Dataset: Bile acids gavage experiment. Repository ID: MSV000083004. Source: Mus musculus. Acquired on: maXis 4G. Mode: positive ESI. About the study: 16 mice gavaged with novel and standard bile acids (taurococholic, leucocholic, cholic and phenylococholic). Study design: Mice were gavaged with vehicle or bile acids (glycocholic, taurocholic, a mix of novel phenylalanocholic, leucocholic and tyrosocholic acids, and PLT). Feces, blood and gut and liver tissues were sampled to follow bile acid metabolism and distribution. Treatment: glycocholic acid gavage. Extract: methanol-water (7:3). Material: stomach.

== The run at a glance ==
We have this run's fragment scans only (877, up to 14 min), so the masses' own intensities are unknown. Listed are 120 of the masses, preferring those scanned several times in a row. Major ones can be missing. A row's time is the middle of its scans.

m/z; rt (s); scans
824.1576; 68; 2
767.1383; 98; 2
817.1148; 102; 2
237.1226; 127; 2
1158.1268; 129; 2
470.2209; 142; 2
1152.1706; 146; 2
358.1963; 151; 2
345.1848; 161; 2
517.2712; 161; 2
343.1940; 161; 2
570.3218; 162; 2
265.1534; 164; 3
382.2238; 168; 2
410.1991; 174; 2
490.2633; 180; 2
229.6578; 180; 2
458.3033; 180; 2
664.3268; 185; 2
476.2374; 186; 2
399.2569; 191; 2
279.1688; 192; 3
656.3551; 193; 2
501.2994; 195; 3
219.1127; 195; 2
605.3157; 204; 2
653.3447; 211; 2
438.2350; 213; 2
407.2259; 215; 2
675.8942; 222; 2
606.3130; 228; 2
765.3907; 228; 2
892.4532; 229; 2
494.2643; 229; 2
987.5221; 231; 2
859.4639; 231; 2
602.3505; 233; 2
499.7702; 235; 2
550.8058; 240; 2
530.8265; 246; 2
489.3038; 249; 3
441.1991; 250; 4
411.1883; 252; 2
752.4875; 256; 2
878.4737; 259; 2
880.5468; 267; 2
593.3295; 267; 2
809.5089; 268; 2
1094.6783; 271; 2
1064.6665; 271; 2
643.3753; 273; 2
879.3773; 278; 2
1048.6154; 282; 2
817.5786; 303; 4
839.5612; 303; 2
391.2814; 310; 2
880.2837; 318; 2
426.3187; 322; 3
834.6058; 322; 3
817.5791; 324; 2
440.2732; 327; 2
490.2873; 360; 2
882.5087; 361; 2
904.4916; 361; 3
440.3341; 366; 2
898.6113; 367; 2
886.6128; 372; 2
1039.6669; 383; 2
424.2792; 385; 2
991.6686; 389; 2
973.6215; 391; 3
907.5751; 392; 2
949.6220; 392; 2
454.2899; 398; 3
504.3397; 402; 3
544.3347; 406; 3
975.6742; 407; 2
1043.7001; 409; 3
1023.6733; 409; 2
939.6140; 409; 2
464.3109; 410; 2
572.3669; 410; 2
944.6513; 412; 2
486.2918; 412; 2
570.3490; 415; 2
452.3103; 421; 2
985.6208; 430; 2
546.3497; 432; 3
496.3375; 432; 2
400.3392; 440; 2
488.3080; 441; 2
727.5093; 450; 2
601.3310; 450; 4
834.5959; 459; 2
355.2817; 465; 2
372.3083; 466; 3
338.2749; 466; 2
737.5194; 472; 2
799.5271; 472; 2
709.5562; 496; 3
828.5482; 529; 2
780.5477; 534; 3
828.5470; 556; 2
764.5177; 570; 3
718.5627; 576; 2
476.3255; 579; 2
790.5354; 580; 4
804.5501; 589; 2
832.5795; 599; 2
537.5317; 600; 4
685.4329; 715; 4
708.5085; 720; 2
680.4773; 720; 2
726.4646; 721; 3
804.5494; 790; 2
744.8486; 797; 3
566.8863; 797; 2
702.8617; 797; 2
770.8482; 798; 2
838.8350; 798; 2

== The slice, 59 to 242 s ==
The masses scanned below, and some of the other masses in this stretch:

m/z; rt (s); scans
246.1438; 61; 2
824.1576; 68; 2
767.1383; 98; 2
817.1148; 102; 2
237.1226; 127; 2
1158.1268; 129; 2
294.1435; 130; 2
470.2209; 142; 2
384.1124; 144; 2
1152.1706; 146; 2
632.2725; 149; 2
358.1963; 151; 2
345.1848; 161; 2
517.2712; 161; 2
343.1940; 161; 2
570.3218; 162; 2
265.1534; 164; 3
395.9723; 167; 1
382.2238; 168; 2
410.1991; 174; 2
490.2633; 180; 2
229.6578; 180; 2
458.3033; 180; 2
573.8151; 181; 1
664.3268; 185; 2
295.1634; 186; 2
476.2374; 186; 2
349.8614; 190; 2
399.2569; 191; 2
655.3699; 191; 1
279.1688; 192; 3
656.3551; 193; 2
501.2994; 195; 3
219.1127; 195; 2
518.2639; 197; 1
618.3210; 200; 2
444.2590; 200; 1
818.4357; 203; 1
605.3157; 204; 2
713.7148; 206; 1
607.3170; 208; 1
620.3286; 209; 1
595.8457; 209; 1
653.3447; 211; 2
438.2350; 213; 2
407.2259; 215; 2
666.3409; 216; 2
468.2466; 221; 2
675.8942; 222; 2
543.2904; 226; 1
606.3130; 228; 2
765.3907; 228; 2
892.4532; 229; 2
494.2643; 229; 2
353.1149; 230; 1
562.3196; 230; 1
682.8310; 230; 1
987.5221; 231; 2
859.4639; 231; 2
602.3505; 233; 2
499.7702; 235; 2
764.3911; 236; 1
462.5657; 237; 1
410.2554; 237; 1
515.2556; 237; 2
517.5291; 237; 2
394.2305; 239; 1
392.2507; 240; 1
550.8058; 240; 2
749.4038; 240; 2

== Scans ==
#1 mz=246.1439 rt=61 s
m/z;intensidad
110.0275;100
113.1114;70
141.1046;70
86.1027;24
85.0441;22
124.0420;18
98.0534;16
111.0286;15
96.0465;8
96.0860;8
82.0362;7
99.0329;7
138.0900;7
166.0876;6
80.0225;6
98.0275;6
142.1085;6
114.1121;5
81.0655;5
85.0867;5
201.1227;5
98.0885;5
Best ion formula, uncertain: C10H20N3O4+. A better scan would help confirm this. Some main peaks are unassigned, so the spectrum may be mixed.

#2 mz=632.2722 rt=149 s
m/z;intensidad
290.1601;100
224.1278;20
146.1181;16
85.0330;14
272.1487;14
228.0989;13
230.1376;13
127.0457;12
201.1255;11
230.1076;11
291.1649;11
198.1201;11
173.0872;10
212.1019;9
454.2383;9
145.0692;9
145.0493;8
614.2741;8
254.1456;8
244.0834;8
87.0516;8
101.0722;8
Low-mass fragments fit 146.1181 C7H16NO2+.

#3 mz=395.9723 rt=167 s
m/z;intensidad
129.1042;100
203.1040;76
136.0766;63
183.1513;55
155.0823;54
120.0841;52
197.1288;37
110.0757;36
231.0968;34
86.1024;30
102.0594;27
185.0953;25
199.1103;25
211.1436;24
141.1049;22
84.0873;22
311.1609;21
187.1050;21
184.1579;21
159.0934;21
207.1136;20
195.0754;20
Not annotated.

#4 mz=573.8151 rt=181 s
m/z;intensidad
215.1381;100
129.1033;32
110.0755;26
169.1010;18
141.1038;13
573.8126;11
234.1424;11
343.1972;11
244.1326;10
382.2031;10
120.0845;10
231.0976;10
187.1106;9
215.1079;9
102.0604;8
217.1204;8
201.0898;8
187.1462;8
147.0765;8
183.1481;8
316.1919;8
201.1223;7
Low-mass fragments fit 169.1010 C13H13+, 147.0765 C5H11N2O3+.

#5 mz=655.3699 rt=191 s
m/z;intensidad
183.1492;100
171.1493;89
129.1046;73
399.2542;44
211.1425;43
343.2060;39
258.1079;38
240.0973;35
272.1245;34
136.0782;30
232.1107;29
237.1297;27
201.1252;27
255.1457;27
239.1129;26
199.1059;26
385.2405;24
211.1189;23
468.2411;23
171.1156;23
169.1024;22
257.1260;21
Low-mass fragments fit 171.1493 C9H19N2O+.

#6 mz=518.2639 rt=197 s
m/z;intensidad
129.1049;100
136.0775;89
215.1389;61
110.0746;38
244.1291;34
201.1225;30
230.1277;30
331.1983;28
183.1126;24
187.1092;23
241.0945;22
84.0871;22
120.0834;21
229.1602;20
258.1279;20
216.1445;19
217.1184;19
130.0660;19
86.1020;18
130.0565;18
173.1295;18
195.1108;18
Low-mass fragments fit 130.0660 C9H8N+.

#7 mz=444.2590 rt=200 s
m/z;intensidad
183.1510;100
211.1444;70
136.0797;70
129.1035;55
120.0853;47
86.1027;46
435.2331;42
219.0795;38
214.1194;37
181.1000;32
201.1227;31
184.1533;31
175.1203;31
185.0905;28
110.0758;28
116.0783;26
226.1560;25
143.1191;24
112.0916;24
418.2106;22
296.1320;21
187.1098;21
No annotation.

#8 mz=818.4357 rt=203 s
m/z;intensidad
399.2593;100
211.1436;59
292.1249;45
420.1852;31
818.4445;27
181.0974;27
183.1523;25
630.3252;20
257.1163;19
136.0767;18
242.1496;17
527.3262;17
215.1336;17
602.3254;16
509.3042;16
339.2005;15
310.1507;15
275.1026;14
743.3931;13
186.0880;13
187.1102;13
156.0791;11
Best ion formula, uncertain: C38H60N9O11+.
Peaks:
136.0767 = C8H10NO+
181.0974 = C9H13N2O2+
186.0880 = C7H12N3O3+
187.1102 = C11H13N3+•
211.1436 = C11H19N2O2+
242.1496 = C11H20N3O3+
257.1163 = C14H15N3O2+•
275.1026 = C14H15N2O4+
292.1249 = C9H18N5O6+
420.1852 = C14H26N7O8+
630.3252 = C30H44N7O8+
818.4445 = C38H60N9O11+ (precursor)

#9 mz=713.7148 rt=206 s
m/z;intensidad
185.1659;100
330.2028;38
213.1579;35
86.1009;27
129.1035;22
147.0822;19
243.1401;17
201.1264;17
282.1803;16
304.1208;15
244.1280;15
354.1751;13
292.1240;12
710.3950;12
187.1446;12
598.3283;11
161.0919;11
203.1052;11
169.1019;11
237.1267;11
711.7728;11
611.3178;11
Low-mass fragments fit 169.1019 C13H13+, 161.0919 C6H13N2O3+.

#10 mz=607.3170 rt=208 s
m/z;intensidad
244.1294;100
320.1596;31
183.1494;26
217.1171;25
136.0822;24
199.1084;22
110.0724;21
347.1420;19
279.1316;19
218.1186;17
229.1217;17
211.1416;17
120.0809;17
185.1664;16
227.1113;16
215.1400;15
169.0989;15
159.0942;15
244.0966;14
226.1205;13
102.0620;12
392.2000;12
Low-mass fragments fit 120.0809 C8H10N+.

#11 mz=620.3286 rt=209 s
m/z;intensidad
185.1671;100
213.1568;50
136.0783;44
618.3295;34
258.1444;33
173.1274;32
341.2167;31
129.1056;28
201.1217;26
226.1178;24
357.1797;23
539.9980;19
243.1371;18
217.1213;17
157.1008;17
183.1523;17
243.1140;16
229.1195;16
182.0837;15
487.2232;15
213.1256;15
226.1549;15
Low-mass fragments fit 157.1008 C12H13+.

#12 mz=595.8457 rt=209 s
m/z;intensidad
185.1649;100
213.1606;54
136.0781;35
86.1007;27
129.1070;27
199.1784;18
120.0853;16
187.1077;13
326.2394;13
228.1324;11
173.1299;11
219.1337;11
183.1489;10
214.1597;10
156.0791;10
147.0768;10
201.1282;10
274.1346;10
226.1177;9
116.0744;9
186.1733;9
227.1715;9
Low-mass fragments fit 147.0768 C5H11N2O3+.

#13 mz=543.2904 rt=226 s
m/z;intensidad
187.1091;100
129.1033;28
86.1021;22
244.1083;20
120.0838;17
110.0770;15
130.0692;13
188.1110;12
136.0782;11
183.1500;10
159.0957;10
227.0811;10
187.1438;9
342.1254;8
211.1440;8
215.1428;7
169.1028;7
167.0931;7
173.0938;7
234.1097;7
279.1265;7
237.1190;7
Low-mass fragments fit 167.0931 C7H11N4O+.

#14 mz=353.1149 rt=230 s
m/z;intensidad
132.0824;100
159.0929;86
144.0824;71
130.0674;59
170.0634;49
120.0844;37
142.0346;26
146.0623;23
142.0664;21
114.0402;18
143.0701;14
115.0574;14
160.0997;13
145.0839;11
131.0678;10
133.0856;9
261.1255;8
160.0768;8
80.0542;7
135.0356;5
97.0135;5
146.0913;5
Best ion formula, uncertain: C16H21N2O5S+.

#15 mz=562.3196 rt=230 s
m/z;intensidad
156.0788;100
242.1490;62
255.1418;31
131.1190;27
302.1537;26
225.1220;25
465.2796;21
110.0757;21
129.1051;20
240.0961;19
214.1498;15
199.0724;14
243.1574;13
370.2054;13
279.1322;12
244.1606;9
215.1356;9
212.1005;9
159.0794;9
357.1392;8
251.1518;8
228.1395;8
C28H44N5O7+; most likely C28H43N5O7 as [M+H]+. No structure assigned. Class: Polypeptides. A better scan would help confirm this.
Peaks:
131.1190 = C6H15N2O+
199.0724 = C8H11N2O4+
228.1395 = C15H18NO+
302.1537 = C21H20NO+
370.2054 = C25H26N2O+•

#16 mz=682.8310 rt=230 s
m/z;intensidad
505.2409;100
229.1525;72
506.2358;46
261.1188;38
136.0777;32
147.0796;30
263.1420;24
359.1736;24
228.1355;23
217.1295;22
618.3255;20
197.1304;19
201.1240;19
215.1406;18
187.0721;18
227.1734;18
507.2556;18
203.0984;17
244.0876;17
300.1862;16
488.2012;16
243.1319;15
Not annotated.

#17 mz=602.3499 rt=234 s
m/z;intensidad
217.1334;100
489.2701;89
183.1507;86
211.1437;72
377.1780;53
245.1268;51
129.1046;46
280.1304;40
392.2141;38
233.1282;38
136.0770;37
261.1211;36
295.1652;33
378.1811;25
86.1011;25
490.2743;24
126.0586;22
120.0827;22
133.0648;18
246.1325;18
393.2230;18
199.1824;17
Best ion formula, uncertain: C31H48N5O7+.
Peaks:
133.0648 = C9H9O+
211.1437 = C11H19N2O2+
217.1334 = C13H17N2O+
233.1282 = C13H17N2O2+
280.1304 = C13H18N3O4+
295.1652 = C15H23N2O4+
392.2141 = C15H30N5O7+
489.2701 = C25H37N4O6+

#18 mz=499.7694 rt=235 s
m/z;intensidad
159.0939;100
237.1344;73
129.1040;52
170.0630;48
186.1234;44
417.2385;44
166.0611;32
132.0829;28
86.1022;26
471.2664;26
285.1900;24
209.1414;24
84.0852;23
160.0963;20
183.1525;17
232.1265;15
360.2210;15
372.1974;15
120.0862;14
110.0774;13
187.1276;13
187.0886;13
Unknown.

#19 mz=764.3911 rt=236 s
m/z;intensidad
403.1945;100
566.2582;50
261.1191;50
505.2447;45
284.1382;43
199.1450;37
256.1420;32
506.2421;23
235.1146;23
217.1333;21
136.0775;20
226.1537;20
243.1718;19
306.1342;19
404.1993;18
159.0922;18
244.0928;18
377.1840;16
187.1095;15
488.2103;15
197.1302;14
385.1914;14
Best ion formula, uncertain: C39H54N7O9+.
Peaks:
159.0922 = C10H11N2+
199.1450 = C10H19N2O2+
217.1333 = C13H17N2O+
226.1537 = C9H18N6O+•
235.1146 = C6H15N6O4+
243.1718 = C12H23N2O3+
244.0928 = C9H14N3O5+
256.1420 = C12H20N2O4+•
261.1191 = C9H17N4O5+
385.1914 = C25H25N2O2+
403.1945 = C15H27N6O7+
488.2103 = C18H30N7O9+
566.2582 = C24H36N7O9+
Ranked candidates for C39H53N7O9 [M+H]+:
CC(C)C(N)C(=O)NC(C(=O)NC(Cc1ccc(O)cc1)C(=O)N1CCCC1C(=O)NC(Cc1c[nH]c2ccccc12)C(=O)NC(C(=O)O)C(C)O)C(C)C: 34%
something else: 66%

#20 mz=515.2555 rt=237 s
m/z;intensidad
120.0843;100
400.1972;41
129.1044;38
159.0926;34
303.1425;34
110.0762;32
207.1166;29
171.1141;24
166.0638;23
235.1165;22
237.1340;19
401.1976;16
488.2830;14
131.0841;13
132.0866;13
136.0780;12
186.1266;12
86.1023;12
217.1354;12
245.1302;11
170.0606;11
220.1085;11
Low-mass fragments fit 159.0926 C10H11N2+.

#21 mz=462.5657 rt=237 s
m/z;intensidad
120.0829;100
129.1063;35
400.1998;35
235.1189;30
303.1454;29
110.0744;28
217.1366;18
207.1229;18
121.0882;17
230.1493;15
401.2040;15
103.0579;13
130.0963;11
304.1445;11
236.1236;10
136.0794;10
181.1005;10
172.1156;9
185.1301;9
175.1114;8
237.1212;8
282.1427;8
No annotation.

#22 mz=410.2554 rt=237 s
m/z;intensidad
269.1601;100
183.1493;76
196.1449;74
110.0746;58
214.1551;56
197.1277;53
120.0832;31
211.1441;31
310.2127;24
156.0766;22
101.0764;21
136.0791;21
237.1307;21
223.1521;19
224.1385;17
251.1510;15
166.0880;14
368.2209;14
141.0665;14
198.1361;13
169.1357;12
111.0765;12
Low-mass fragments fit 156.0766 C6H10N3O2+, 141.0665 C6H9N2O2+.

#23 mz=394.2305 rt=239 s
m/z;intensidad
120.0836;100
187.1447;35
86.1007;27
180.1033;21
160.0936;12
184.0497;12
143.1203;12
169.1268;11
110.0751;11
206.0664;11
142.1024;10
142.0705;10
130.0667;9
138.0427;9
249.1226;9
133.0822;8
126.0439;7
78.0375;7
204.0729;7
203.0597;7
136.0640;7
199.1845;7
Best ion formula, uncertain: C20H32N3O5+. Some main peaks are unassigned, so the spectrum may be mixed.

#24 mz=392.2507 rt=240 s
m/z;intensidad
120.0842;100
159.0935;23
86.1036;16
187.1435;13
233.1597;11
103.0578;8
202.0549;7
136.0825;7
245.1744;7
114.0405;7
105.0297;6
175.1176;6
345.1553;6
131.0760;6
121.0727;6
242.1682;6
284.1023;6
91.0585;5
Ion formula C21H34N3O4+; adduct and structure open. A better scan would help confirm this. Some main peaks are unassigned, so the spectrum may be mixed.

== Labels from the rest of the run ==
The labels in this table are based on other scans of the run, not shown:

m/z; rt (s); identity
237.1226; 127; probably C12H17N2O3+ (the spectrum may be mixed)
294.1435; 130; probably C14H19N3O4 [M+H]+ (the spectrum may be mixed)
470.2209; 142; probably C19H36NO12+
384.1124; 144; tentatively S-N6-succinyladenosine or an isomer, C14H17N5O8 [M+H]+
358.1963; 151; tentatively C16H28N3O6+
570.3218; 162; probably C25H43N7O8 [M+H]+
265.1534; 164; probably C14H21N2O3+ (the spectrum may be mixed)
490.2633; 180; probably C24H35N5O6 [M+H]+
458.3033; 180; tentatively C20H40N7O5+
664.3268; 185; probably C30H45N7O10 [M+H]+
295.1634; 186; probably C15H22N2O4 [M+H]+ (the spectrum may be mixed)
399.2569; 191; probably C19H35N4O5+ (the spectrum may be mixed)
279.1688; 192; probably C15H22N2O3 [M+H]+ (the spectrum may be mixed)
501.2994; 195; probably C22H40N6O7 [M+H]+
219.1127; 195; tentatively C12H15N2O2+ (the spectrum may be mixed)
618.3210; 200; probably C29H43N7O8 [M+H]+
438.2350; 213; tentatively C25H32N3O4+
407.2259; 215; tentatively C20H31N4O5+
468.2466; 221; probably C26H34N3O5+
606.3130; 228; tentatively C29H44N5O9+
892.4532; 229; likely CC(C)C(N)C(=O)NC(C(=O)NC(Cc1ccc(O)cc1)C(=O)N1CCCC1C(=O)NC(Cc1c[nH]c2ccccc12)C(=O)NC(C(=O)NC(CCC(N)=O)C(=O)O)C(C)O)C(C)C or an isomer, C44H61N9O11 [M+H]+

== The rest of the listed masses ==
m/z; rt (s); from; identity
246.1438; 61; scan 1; tentatively C10H20N3O4+ (the spectrum may be mixed)
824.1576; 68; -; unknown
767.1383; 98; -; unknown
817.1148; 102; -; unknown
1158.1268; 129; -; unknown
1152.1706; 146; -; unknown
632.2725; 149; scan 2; unknown
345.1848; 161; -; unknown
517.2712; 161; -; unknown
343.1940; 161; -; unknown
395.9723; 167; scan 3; unknown
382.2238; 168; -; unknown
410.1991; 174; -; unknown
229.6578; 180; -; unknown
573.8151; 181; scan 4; unknown
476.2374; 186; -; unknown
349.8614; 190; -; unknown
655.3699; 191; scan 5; unknown
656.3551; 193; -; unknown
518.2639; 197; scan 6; unknown
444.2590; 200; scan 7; unknown
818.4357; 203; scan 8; tentatively C38H60N9O11+
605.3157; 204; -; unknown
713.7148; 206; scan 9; unknown
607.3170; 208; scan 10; unknown
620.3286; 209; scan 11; unknown
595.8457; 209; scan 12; unknown
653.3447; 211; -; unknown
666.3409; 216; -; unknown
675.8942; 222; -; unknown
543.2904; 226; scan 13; unknown
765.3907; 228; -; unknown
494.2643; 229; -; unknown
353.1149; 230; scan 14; tentatively C16H21N2O5S+
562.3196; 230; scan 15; probably C28H43N5O7 [M+H]+
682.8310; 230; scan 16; unknown
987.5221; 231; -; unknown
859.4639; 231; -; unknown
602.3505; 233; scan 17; tentatively C31H48N5O7+
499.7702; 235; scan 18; unknown
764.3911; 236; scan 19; tentatively C39H54N7O9+
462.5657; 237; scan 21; unknown
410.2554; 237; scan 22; unknown
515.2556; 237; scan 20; unknown
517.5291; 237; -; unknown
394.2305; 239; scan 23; tentatively C20H32N3O5+ (the spectrum may be mixed)
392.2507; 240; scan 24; probably C21H34N3O4+ (the spectrum may be mixed)
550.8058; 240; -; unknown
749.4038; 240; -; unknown